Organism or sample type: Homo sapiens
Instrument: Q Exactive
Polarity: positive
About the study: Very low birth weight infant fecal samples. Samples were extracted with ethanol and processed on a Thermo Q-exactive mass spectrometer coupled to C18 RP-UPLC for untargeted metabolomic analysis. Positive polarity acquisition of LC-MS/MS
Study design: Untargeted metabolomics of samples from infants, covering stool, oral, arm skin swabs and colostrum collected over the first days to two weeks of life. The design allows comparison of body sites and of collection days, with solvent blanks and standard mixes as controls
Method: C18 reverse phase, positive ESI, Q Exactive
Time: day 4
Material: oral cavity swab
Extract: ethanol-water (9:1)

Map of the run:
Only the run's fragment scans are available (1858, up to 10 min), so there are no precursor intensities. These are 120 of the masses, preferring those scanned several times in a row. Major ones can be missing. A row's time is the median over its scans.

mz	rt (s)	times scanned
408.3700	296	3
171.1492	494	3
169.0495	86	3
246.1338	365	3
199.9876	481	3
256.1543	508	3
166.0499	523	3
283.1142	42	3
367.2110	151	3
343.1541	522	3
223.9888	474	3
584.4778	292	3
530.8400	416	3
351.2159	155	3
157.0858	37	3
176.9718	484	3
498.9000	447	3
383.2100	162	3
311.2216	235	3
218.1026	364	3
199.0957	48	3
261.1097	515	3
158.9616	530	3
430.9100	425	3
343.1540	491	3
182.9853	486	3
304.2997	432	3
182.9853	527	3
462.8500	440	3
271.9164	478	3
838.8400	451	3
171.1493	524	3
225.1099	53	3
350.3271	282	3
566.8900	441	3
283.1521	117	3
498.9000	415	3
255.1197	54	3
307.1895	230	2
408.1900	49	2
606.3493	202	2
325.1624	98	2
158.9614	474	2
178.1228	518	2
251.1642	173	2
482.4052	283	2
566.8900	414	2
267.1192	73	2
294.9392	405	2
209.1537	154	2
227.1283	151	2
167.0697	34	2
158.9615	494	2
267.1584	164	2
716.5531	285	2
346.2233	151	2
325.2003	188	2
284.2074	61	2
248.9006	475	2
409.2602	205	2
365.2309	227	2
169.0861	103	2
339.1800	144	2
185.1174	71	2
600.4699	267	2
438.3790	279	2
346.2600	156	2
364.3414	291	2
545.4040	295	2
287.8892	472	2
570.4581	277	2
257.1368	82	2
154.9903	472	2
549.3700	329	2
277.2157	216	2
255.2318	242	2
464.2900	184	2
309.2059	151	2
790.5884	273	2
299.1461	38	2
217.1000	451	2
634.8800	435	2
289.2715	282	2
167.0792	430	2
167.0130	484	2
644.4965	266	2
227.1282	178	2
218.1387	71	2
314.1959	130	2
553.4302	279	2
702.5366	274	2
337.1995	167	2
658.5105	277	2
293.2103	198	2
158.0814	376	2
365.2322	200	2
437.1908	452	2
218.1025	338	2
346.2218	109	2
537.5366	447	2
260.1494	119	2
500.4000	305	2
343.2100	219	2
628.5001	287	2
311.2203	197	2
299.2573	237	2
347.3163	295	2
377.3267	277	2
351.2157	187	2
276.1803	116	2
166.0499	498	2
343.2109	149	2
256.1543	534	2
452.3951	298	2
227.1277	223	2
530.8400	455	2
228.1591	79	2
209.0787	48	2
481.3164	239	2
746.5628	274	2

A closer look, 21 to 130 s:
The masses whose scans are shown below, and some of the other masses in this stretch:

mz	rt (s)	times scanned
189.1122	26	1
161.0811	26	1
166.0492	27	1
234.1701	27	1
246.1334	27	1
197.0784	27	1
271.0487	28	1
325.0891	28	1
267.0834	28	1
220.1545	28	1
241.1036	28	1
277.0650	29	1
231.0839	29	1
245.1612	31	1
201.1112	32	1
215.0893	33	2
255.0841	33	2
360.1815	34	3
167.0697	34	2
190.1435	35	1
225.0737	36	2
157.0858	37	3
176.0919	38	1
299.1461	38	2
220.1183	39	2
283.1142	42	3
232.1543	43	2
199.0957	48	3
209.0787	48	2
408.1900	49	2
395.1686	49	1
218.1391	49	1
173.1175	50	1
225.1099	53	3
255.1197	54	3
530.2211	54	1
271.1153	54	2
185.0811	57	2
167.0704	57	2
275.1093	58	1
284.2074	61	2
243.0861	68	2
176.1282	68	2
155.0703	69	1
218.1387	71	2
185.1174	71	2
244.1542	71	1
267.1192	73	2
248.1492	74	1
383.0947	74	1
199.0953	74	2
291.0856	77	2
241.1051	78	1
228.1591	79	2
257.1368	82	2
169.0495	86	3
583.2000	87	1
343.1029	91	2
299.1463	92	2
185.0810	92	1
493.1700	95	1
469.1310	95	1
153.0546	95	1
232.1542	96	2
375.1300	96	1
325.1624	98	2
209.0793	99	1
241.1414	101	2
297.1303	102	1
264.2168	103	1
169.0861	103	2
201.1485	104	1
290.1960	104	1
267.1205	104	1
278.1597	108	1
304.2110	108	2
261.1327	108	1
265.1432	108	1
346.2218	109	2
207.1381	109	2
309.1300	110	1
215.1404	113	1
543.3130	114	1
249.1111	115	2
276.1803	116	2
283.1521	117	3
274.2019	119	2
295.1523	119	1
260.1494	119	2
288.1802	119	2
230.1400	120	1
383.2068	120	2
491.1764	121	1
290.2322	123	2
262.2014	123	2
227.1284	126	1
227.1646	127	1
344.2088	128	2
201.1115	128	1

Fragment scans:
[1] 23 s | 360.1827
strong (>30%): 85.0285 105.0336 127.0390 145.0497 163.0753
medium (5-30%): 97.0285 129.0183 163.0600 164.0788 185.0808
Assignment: Best ion formula, uncertain: C20H26NO5+. A better scan would help confirm this.
Chance of each structure for C20H22O5 [M+NH4]+:
0.20 Di(propylene glycol) dibenzoate, CC(COCC(C)OC(=O)c1ccccc1)OC(=O)c1ccccc1
0.10 2-(2-benzoyloxypropoxy)propyl benzoate, CC(COC(=O)c1ccccc1)OCC(C)OC(=O)c1ccccc1
0.06 2-(1-benzoyloxypropan-2-yloxy)propyl benzoate, CC(COC(=O)c1ccccc1)OC(C)COC(=O)c1ccccc1
0.03 3-(3-benzoyloxypropoxy)propyl benzoate, O=C(OCCCOCCCOC(=O)c1ccccc1)c1ccccc1
0.61 not listed
Peak assignments:
85.0285 = C4H5O2+
97.0285 = C5H5O2+
105.0336 = C7H5O+
127.0390 = C6H7O3+
129.0183 = C5H5O4+
145.0497 = C6H9O4+
163.0600 = C6H11O5+
163.0753 = C10H11O2+
185.0808 = C9H13O4+

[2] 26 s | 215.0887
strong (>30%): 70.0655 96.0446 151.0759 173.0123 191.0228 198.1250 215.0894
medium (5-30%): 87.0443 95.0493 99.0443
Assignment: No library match. Formula: undetermined. Low-mass fragments fit 87.0443 C4H7O2+.

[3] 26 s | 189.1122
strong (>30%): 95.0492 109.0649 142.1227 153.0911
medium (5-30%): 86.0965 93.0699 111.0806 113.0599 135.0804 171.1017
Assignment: Ion C9H17O4+, likely [M+H]+ of C9H16O4; structure open.
Peak assignments:
93.0699 = C7H9+
95.0492 = C6H7O+
109.0649 = C7H9O+
111.0806 = C7H11O+ (C2H6O3 lost)
113.0599 = C6H9O2+ (C3H8O2 lost)
135.0804 = C9H11O+ (3 H2O lost)
153.0911 = C9H13O2+ (2 H2O lost)
171.1017 = C9H15O3+ (H2O lost)

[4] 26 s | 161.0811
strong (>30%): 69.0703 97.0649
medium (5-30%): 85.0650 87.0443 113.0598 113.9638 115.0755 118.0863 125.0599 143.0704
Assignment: The ion is C7H13O4+.
Peak assignments:
69.0703 = C5H9+ (C2H4O4 lost)
85.0650 = C5H9O+ (C2H4O3 lost)
87.0443 = C4H7O2+ (C3H6O2 lost)
97.0649 = C6H9O+ (CH2O2 + H2O lost)
113.0598 = C6H9O2+ (CH4O2 lost)
115.0755 = C6H11O2+ (CH2O2 lost)
125.0599 = C7H9O2+ (2 H2O lost)
143.0704 = C7H11O3+ (H2O lost)

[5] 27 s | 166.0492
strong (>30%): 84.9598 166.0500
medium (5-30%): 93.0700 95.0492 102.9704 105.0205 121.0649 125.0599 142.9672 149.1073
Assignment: Best ion formula, uncertain: C8H8NO3+. A better scan would help confirm this.

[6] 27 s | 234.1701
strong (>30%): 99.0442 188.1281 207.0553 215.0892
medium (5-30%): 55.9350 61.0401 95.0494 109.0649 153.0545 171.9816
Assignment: Best ion formula, uncertain: C11H24NO4+. A better scan would help confirm this.

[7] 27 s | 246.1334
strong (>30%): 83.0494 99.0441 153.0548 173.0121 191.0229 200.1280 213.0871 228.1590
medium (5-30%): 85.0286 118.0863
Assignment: Best ion formula, uncertain: C11H20NO5+.
Peak assignments:
83.0494 = C5H7O+
85.0286 = C4H5O2+
99.0441 = C5H7O2+
118.0863 = C5H12NO2+
153.0548 = C8H9O3+
200.1280 = C10H18NO3+ (CH2O2 lost)

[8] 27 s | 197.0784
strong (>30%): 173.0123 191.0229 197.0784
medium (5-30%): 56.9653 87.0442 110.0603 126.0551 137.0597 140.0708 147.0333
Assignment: Best ion formula, uncertain: C8H14NaO4+. A better scan would help confirm this. Some main peaks are unassigned, so the spectrum may be mixed.

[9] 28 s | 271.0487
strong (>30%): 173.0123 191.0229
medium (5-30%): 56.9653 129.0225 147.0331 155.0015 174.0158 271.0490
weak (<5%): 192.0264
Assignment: Reads as metal adduct ion.

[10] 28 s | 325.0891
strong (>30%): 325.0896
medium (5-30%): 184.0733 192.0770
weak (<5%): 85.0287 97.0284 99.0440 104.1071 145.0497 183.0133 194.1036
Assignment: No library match. Formula: undetermined. Low-mass fragments fit 104.1071 C5H14NO+, 85.0287 C4H5O2+. Commonly read as 104.1071 (choline), though other structures fit.

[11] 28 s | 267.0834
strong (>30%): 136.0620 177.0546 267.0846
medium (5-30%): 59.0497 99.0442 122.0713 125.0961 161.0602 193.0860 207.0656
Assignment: Best ion formula, uncertain: C11H16NaO6+. A better scan would help confirm this.
Peak assignments:
59.0497 = C3H7O+
99.0442 = C5H7O2+
161.0602 = C10H9O2+
177.0546 = C10H9O3+
193.0860 = C11H13O3+
207.0656 = C11H11O4+
267.0846 = precursor

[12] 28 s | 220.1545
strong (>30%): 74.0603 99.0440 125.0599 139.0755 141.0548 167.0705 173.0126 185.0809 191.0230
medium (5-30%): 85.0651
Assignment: Best ion formula, uncertain: C10H22NO4+. A better scan would help confirm this.
Peak assignments:
85.0651 = C5H9O+
99.0440 = C5H7O2+
125.0599 = C7H9O2+
139.0755 = C8H11O2+

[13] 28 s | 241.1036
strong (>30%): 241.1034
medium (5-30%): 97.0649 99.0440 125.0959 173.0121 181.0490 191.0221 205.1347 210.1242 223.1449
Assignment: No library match. Formula: undetermined.

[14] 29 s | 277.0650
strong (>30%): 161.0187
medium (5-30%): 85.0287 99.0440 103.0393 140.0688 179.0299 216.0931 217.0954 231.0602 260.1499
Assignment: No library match. Candidate ion formulas, none certain: C9H13N2O8+, score 0.43. Low-mass fragments fit 85.0287 C4H5O2+.

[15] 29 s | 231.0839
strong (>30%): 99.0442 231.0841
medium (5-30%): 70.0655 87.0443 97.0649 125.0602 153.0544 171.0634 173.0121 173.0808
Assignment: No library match. Formula: undetermined. Neutral losses: C2H4O2 to 171.0634. Low-mass fragments fit 87.0443 C4H7O2+, 70.0655 C4H8N+. Commonly read as 70.0655 (proline immonium), though other structures fit.

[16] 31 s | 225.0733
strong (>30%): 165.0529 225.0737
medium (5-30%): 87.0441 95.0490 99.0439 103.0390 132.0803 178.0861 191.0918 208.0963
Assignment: Ion C9H14NaO5+, likely [M+Na]+ of C9H14O5; structure open.

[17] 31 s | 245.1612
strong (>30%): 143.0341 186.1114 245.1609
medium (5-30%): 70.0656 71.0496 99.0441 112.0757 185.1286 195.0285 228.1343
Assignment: Ion C10H21N4O3+, likely [M+H]+ of C10H20N4O3; structure open.
Chance of each structure for C10H20N4O3 [M+H]+:
0.12 CCOC(=O)C(CCCN=C(N)N)NC(C)=O
0.88 not listed
Peak assignments:
70.0656 = C4H8N+
71.0496 = C4H7O+
99.0441 = C5H7O2+
112.0757 = C6H10NO+
185.1286 = C9H17N2O2+ (CH4N2O lost)
228.1343 = C10H18N3O3+ (NH3 lost)
245.1609 = precursor

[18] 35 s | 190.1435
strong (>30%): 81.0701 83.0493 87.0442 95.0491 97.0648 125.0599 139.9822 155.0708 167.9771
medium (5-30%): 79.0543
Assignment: Ion C9H20NO3+, likely [M+NH4]+ of C9H16O3; structure open.
Peak assignments:
79.0543 = C6H7+
81.0701 = C6H9+
83.0493 = C5H7O+
87.0442 = C4H7O2+
95.0491 = C6H7O+
97.0648 = C6H9O+

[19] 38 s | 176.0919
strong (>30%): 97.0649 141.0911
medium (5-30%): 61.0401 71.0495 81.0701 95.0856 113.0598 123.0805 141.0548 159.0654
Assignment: The ion is C7H14NO4+.
Peak assignments:
71.0495 = C4H7O+
81.0701 = C6H9+ (CH5NO4 lost)
97.0649 = C6H9O+ (CH5NO3 lost)
113.0598 = C6H9O2+ (CH5NO2 lost)
141.0548 = C7H9O3+ (H2O + NH3 lost)
159.0654 = C7H11O4+ (NH3 lost)

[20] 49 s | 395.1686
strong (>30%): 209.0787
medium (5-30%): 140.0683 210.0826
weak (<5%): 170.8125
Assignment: Best ion formula, uncertain: C18H28NaO8+.
Peak assignments:
209.0787 = C9H14NaO4+

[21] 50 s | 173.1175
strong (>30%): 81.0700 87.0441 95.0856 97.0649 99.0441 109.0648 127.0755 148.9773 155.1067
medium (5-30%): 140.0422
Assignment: The ion is C9H17O3+.
Peak assignments:
81.0700 = C6H9+ (C3H8O3 lost)
87.0441 = C4H7O2+ (C5H10O lost)
95.0856 = C7H11+ (C2H6O3 lost)
97.0649 = C6H9O+ (C3H8O2 lost)
99.0441 = C5H7O2+ (C4H10O lost)
109.0648 = C7H9O+
127.0755 = C7H11O2+ (C2H6O lost)
155.1067 = C9H15O2+ (H2O lost)

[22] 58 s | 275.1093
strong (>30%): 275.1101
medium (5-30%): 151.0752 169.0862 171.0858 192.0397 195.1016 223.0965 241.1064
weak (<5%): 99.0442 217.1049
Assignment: Probably not a sample metabolite as such: calcium adduct ion, CaC10H23N2O2S+.

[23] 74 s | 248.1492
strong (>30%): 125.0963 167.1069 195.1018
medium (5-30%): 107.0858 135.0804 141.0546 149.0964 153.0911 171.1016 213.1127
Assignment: Ion C11H22NO5+, likely [M+NH4]+ of C11H18O5; structure open.
Peak assignments:
107.0858 = C8H11+
135.0804 = C9H11O+
149.0964 = C10H13O+
153.0911 = C9H13O2+
167.1069 = C10H15O2+
171.1016 = C9H15O3+ (C2H7NO2 lost)
195.1018 = C11H15O3+ (2 H2O + NH3 lost)
213.1127 = C11H17O4+ (H2O + NH3 lost)

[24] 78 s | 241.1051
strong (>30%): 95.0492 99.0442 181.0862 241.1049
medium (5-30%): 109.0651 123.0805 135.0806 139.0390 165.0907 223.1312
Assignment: The ion is C10H18NaO5+. Another ion of the same compound would help confirm this.
Peak assignments:
95.0492 = C6H7O+
99.0442 = C5H7O2+
109.0651 = C7H9O+
135.0806 = C9H11O+
139.0390 = C7H7O3+
165.0907 = C10H13O2+
181.0862 = C10H13O3+
241.1049 = precursor

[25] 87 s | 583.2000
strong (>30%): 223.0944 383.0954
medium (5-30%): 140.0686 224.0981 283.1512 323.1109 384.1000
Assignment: Ion C25H36NaO14+, likely [M+Na]+ of C25H36O14; structure open.
Peak assignments:
223.0944 = C10H16NaO4+
283.1512 = C13H24NaO5+

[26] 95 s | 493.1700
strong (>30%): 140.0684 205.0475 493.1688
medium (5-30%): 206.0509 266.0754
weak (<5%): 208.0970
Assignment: Ion C22H30NaO11+, likely [M+Na]+ of C22H30O11; structure open. A better scan would help confirm this.
Chance of each structure for C22H30O11 [M+Na]+:
0.15 COc1cc(C(O)C(CO)Oc2c(OC)cc(C(O)C(O)CO)cc2OC)cc(OC)c1O (in silico)
0.85 not listed
Peak assignments:
205.0475 = C9H10NaO4+
266.0754 = C11H15NaO6+•
493.1688 = precursor

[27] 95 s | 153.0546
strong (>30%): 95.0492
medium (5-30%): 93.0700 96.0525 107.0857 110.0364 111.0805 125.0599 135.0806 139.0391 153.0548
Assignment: The ion is C8H9O3+. May be an in-source fragment.
Peak assignments:
95.0492 = C6H7O+ (C2H2O2 lost)
125.0599 = C7H9O2+ (CO lost)
139.0391 = C7H7O3+ (CH2 lost)
153.0548 = precursor

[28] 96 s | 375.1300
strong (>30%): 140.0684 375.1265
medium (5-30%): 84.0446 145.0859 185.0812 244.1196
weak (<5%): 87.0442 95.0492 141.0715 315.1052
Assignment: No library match. Formula: undetermined. Low-mass fragments fit 87.0442 C4H7O2+, 84.0446 C4H6NO+.

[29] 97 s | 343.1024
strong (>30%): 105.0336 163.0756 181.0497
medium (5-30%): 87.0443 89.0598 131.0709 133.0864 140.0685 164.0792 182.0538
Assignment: The ion is C15H19O9+.
Peak assignments:
87.0443 = C4H7O2+
89.0598 = C4H9O2+
105.0336 = C7H5O+
131.0709 = C6H11O3+
133.0864 = C6H13O3+
163.0756 = C10H11O2+
181.0497 = C9H9O4+

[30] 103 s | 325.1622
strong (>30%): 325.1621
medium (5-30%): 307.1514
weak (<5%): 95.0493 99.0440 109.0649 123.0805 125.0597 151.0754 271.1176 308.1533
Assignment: Ion C15H26NaO6+, likely [M+Na]+ of C15H26O6; structure open.
Peak assignments:
95.0493 = C6H7O+
99.0440 = C5H7O2+
109.0649 = C7H9O+
125.0597 = C7H9O2+
151.0754 = C9H11O2+
307.1514 = C15H24NaO5+ (H2O lost)
325.1621 = precursor

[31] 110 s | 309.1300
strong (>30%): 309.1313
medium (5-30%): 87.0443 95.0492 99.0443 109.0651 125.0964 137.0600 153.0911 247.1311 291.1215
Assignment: Ion C14H22NaO6+, likely [M+Na]+ of C14H22O6; structure open.
Peak assignments:
87.0443 = C4H7O2+
95.0492 = C6H7O+
99.0443 = C5H7O2+
109.0651 = C7H9O+
137.0600 = C8H9O2+
153.0911 = C9H13O2+
247.1311 = C13H20NaO3+ (CH2O3 lost)
291.1215 = C14H20NaO5+ (H2O lost)
309.1313 = precursor

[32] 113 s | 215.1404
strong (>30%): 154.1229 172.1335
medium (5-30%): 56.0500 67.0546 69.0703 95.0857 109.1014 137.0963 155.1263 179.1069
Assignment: Ion C10H19N2O3+, likely [M+H]+ of C10H18N2O3; structure open.
Chance of each structure for C10H18N2O3 [M+H]+:
0.38 Dethiobiotin, CC1NC(=O)NC1CCCCCC(=O)O
0.04 2-[1-[(carbamoylamino)methyl]cyclohexyl]acetic acid, NC(=O)NCC1(CC(=O)O)CCCCC1
0.58 not listed
Peak assignments:
56.0500 = C3H6N+
67.0546 = C5H7+
69.0703 = C5H9+
95.0857 = C7H11+
109.1014 = C8H13+
137.0963 = C9H13O+ (CH6N2O2 lost)
154.1229 = C9H16NO+ (CH3NO2 lost)
172.1335 = C9H18NO2+ (HNCO lost)

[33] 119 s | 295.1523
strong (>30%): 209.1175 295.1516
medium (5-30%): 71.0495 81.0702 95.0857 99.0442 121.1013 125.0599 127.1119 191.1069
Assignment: The ion is C14H24NaO5+. Another ion of the same compound would help confirm this.
Peak assignments:
71.0495 = C4H7O+
81.0702 = C6H9+
95.0857 = C7H11+
99.0442 = C5H7O2+
121.1013 = C9H13+
125.0599 = C7H9O2+
127.1119 = C8H15O+
191.1069 = C12H15O2+
209.1175 = C12H17O3+
295.1516 = precursor

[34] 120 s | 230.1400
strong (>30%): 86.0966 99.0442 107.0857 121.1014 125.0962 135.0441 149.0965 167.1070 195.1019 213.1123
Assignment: Best ion formula, uncertain: C11H20NO4+.
Peak assignments:
86.0966 = C5H12N+
99.0442 = C5H7O2+
107.0857 = C8H11+
121.1014 = C9H13+
135.0441 = C8H7O2+
149.0965 = C10H13O+
167.1070 = C10H15O2+ (CH5NO2 lost)
195.1019 = C11H15O3+ (H2O + NH3 lost)
213.1123 = C11H17O4+ (NH3 lost)

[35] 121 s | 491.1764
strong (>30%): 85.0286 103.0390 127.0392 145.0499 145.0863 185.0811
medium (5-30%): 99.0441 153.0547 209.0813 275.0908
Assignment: Ion C21H31O13+, likely [M+H]+ of C21H30O13; structure open. Likely class: Saccharolipids.
Chance of each structure for C21H30O13 [M+H]+:
0.21 COc1cc(OC2OC(COC(=O)CC(C)(O)CC(=O)O)C(O)C(O)C2O)cc(OC)c1OC (in silico)
0.79 not listed
Peak assignments:
85.0286 = C4H5O2+
99.0441 = C5H7O2+
103.0390 = C4H7O3+
127.0392 = C6H7O3+
145.0499 = C6H9O4+
145.0863 = C7H13O3+
153.0547 = C8H9O3+
185.0811 = C9H13O4+
209.0813 = C11H13O4+

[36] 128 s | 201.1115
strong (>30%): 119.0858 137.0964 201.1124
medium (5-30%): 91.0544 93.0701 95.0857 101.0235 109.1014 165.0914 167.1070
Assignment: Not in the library, but it fragments like Azelaic acid (O=C(O)CCCCCCCC(=O)O) offset by +12.0000 = +C. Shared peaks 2, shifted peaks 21. Likely C10H16O4, observed as [M+H]+. The scaffold is a hypothesis.
Peak assignments:
91.0544 = C7H7+
93.0701 = C7H9+
95.0857 = C7H11+
109.1014 = C8H13+ (C2H4O4 lost)
119.0858 = C9H11+
137.0964 = C9H13O+ (CH2O2 + H2O lost)
165.0914 = C10H13O2+ (2 H2O lost)
201.1124 = precursor

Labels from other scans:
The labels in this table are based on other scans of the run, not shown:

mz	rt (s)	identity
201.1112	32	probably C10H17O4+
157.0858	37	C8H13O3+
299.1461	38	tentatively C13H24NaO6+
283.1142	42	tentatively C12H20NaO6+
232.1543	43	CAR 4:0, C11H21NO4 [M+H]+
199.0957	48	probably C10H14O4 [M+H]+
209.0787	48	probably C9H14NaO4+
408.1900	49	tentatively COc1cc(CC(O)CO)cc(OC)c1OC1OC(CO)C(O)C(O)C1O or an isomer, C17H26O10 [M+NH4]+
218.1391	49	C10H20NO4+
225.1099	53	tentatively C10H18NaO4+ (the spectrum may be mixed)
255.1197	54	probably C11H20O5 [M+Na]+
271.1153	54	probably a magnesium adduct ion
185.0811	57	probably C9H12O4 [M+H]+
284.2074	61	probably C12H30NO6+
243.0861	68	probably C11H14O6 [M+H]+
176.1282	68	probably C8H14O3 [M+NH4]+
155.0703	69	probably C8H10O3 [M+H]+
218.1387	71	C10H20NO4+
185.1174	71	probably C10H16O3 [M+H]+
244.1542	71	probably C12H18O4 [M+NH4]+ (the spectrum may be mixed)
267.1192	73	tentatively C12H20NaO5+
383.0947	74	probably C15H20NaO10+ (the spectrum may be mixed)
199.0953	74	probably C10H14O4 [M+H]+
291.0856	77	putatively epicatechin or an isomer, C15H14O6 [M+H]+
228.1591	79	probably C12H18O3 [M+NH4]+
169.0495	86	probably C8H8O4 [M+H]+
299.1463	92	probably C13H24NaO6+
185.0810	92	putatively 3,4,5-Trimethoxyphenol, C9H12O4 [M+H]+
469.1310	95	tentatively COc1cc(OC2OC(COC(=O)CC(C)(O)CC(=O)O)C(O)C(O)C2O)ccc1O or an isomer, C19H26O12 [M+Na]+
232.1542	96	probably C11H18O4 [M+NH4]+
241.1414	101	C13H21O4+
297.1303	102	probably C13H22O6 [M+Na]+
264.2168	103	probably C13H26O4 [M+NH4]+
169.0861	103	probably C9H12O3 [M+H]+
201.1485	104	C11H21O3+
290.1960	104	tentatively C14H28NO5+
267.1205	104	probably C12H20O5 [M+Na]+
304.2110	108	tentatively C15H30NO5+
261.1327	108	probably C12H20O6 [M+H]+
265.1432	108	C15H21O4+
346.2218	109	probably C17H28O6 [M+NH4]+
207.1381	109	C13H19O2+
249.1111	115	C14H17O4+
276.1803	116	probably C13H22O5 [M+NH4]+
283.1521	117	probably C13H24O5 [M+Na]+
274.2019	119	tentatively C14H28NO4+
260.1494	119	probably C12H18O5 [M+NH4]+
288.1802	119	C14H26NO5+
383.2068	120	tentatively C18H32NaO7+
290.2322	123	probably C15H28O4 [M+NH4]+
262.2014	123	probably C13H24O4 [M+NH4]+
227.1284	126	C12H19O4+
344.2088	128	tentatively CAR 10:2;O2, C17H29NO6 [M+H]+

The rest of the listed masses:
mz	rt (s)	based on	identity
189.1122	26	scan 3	probably C9H16O4 [M+H]+
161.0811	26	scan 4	C7H13O4+
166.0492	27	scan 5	tentatively C8H8NO3+
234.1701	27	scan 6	tentatively C11H24NO4+
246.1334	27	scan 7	tentatively C11H20NO5+
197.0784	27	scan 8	tentatively C8H14NaO4+ (the spectrum may be mixed)
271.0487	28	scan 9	probably a metal adduct ion
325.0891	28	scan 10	unknown
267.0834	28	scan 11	tentatively C11H16NaO6+
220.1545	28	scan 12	tentatively C10H22NO4+
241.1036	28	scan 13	unknown
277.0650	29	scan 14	unknown
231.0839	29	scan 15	unknown
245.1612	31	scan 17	probably C10H20N4O3 [M+H]+
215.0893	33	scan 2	unknown
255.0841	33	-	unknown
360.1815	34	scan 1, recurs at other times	tentatively C20H26NO5+ (perhaps background, or a peak's tail)
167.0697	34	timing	probably [M+H-2H2O]+ of the molecule that gives 225.0737 (C9H14O5)
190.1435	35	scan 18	probably C9H16O3 [M+NH4]+
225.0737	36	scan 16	probably C9H14O5 [M+Na]+
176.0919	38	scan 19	C7H14NO4+
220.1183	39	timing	probably [M+NH4]+ of the molecule that gives 225.0737 (C9H14O5)
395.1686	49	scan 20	tentatively C18H28NaO8+
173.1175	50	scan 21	C9H17O3+
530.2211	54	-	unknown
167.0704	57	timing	probably [M+H-H2O]+ of the molecule that gives 185.0811 (C9H12O4)
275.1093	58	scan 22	probably a calcium adduct ion
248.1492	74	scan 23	probably C11H18O5 [M+NH4]+
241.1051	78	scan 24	probably C10H18NaO5+
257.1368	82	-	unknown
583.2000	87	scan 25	probably C25H36O14 [M+Na]+
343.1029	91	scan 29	C15H19O9+
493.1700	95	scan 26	probably C22H30O11 [M+Na]+
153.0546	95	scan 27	C8H9O3+
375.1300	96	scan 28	unknown
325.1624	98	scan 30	probably C15H26O6 [M+Na]+
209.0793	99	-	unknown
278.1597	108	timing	probably [M+NH4]+ of the molecule that gives 261.1327 (C12H20O6)
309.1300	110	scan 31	probably C14H22O6 [M+Na]+
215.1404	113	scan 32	probably C10H18N2O3 [M+H]+
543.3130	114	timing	probably [2M+Na]+ of the molecule that gives 283.1521 (C13H24O5)
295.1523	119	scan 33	probably C14H24NaO5+
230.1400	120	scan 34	tentatively C11H20NO4+
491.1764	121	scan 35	probably C21H30O13 [M+H]+
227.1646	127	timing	probably [M+H-H2O]+ of the molecule that gives 262.2014 (C13H24O4)
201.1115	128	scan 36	probably C10H16O4 [M+H]+

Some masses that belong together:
- At 36 s, 3 masses probably come from one molecule, C9H14O5: 225.0737 [M+Na]+, 220.1183 [M+NH4]+ and 167.0697 [M+H-2H2O]+.
- At 57 s, 2 masses probably come from one molecule, C9H12O4: 185.0811 [M+H]+ and 167.0704 [M+H-H2O]+.
- At 108 s, 2 masses probably come from one molecule, C12H20O6: 261.1327 [M+H]+ and 278.1597 [M+NH4]+.
- At 117 s, 2 masses probably come from one molecule, C13H24O5: 283.1521 [M+Na]+ and 543.3130 [2M+Na]+.
- At 123 s, 2 masses probably come from one molecule, C13H24O4: 262.2014 [M+NH4]+ and 227.1646 [M+H-H2O]+.